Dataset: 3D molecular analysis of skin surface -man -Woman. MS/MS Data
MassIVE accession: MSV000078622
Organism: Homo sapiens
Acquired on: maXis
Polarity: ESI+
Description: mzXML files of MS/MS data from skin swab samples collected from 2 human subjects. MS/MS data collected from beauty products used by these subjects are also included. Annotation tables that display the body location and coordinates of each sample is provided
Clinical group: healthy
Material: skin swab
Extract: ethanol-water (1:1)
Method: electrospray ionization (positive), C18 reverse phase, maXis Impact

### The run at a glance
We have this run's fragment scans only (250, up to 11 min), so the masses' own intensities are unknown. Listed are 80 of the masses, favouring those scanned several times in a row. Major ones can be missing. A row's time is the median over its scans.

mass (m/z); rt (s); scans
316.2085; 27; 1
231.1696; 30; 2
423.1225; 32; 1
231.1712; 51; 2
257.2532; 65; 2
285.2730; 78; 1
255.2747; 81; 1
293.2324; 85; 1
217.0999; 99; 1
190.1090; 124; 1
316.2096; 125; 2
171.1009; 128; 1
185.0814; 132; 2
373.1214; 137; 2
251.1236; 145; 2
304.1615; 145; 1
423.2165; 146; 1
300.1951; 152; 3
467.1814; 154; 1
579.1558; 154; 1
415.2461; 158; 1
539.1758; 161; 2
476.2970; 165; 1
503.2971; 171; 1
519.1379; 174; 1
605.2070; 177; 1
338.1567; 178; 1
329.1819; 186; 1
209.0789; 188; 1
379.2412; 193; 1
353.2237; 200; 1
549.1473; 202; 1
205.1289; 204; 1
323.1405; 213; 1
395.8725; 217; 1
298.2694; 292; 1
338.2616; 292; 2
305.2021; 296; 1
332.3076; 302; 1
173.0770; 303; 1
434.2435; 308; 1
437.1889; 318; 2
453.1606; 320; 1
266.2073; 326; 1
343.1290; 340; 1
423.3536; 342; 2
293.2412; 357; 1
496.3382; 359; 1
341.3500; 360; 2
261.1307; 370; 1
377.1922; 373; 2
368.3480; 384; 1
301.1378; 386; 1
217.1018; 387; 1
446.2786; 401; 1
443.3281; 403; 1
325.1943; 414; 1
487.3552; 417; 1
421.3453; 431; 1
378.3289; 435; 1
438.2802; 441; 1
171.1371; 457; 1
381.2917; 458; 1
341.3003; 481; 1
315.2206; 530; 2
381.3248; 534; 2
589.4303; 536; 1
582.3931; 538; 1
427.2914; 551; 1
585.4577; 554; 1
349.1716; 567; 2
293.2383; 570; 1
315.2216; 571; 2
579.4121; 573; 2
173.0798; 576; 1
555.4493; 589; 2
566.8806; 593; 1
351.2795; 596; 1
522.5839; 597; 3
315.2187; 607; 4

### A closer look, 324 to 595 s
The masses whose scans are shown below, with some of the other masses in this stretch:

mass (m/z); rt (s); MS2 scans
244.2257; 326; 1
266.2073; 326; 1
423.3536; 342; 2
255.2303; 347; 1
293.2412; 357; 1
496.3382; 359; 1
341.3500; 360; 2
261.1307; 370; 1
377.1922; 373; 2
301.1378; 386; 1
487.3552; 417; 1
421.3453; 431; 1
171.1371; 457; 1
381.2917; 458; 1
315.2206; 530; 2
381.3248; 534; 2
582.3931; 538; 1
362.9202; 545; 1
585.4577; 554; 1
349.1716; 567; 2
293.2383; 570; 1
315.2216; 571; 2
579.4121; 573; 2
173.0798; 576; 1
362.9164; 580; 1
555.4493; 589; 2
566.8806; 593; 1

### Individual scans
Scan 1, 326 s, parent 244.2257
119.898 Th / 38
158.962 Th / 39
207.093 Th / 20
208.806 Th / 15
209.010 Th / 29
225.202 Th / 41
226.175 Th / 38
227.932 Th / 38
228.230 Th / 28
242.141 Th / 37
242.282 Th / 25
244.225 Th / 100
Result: Tentative composition C14H30NO2+. A better scan would help confirm this. Some main peaks are unassigned, so the spectrum may be mixed.

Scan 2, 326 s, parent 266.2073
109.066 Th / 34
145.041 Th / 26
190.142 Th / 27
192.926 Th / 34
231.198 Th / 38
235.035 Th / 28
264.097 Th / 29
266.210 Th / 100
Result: Tentative composition C14H29NNaO2+. This ion alone may not settle the call.

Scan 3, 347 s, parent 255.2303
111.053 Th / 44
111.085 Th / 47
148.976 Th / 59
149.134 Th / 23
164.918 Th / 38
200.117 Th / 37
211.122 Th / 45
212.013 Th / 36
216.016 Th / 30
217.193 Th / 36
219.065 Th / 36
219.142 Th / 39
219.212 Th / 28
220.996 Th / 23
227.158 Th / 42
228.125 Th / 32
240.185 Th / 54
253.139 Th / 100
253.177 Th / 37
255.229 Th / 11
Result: Tentative composition C16H31O2+. A better scan would help confirm this. Some main peaks are unassigned, so the spectrum may be mixed.

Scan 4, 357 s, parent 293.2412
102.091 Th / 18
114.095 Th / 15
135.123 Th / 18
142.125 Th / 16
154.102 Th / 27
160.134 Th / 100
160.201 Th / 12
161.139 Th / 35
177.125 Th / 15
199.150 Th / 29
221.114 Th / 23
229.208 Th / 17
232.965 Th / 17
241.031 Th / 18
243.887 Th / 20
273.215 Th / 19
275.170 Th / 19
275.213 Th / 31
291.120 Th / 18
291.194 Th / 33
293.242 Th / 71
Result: [M+H]+ of C14H32N2O4; best candidate, uncertain: Edetol, CC(O)CN(CCN(CC(C)O)CC(C)O)CC(C)O. Some main peaks are unassigned, so the spectrum may be mixed.

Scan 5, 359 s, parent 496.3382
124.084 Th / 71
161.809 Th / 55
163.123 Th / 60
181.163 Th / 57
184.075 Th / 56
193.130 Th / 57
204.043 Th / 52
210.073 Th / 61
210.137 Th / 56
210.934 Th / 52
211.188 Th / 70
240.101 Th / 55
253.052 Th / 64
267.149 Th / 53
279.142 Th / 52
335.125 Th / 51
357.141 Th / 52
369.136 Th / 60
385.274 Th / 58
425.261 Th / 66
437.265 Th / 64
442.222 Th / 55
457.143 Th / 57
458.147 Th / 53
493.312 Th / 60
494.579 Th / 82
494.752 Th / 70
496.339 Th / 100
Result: Tentative composition C24H51NO7P+. A better scan would help confirm this. Some main peaks are unassigned, so the spectrum may be mixed.

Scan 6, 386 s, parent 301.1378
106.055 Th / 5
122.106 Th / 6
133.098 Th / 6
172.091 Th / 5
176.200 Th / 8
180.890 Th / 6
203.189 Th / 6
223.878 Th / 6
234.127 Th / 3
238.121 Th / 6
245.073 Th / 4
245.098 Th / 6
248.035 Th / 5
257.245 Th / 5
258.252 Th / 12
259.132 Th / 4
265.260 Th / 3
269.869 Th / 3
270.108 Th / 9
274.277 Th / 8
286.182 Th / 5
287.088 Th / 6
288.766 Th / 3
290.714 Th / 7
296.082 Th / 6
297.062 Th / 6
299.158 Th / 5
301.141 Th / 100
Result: Tentative composition C16H22NaO4+. This ion alone may not settle the call.

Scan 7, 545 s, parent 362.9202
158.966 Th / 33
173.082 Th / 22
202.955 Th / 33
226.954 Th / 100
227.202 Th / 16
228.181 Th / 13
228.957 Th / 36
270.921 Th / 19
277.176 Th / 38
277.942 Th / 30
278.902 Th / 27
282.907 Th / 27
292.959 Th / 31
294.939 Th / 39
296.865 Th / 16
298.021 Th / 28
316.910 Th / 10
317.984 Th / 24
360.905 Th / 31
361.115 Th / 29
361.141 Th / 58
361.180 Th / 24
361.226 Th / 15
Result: Likely inorganic or metal-containing ion.

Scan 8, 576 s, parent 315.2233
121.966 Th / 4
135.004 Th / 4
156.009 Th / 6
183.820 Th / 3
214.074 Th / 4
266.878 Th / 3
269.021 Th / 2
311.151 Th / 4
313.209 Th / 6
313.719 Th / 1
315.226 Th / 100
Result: Tentative composition C14H32N2NaO4+. This ion alone may not settle the call.

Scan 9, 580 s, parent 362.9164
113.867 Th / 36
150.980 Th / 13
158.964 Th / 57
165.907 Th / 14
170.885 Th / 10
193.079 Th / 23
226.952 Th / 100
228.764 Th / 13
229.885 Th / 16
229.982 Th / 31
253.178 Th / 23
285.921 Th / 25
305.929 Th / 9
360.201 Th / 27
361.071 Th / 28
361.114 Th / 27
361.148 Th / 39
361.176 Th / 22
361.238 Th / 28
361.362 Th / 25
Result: Likely inorganic or metal-containing ion. A better scan would help confirm this.

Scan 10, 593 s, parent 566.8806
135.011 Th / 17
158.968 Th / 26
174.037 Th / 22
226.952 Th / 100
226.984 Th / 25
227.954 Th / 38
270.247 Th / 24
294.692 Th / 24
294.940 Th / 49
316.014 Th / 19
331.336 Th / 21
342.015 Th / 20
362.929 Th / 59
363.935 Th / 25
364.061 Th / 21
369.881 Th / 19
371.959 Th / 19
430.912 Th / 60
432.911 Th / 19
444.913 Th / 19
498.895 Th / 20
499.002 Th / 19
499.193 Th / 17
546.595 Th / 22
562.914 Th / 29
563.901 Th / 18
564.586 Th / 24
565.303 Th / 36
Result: Likely inorganic or metal-containing ion.

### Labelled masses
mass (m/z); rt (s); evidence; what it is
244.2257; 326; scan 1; tentatively C14H30NO2+ (the spectrum may be mixed)
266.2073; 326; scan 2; tentatively C14H29NNaO2+
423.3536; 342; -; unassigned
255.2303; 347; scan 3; tentatively C16H31O2+ (the spectrum may be mixed)
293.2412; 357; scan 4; tentatively Edetol, C14H32N2O4 [M+H]+ (the spectrum may be mixed), usually a lab contaminant
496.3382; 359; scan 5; tentatively C24H51NO7P+ (the spectrum may be mixed)
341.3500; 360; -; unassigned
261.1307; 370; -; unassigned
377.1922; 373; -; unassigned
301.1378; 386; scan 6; tentatively C16H22NaO4+
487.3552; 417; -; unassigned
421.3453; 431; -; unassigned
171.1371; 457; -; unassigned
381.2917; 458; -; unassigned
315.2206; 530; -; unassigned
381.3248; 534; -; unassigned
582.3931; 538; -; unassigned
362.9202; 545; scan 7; probably an inorganic or metal-containing ion
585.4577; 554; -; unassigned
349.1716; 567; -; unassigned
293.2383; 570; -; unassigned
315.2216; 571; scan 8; tentatively C14H32N2NaO4+
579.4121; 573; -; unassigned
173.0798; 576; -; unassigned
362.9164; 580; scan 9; probably an inorganic or metal-containing ion
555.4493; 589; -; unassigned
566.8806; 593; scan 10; probably an inorganic or metal-containing ion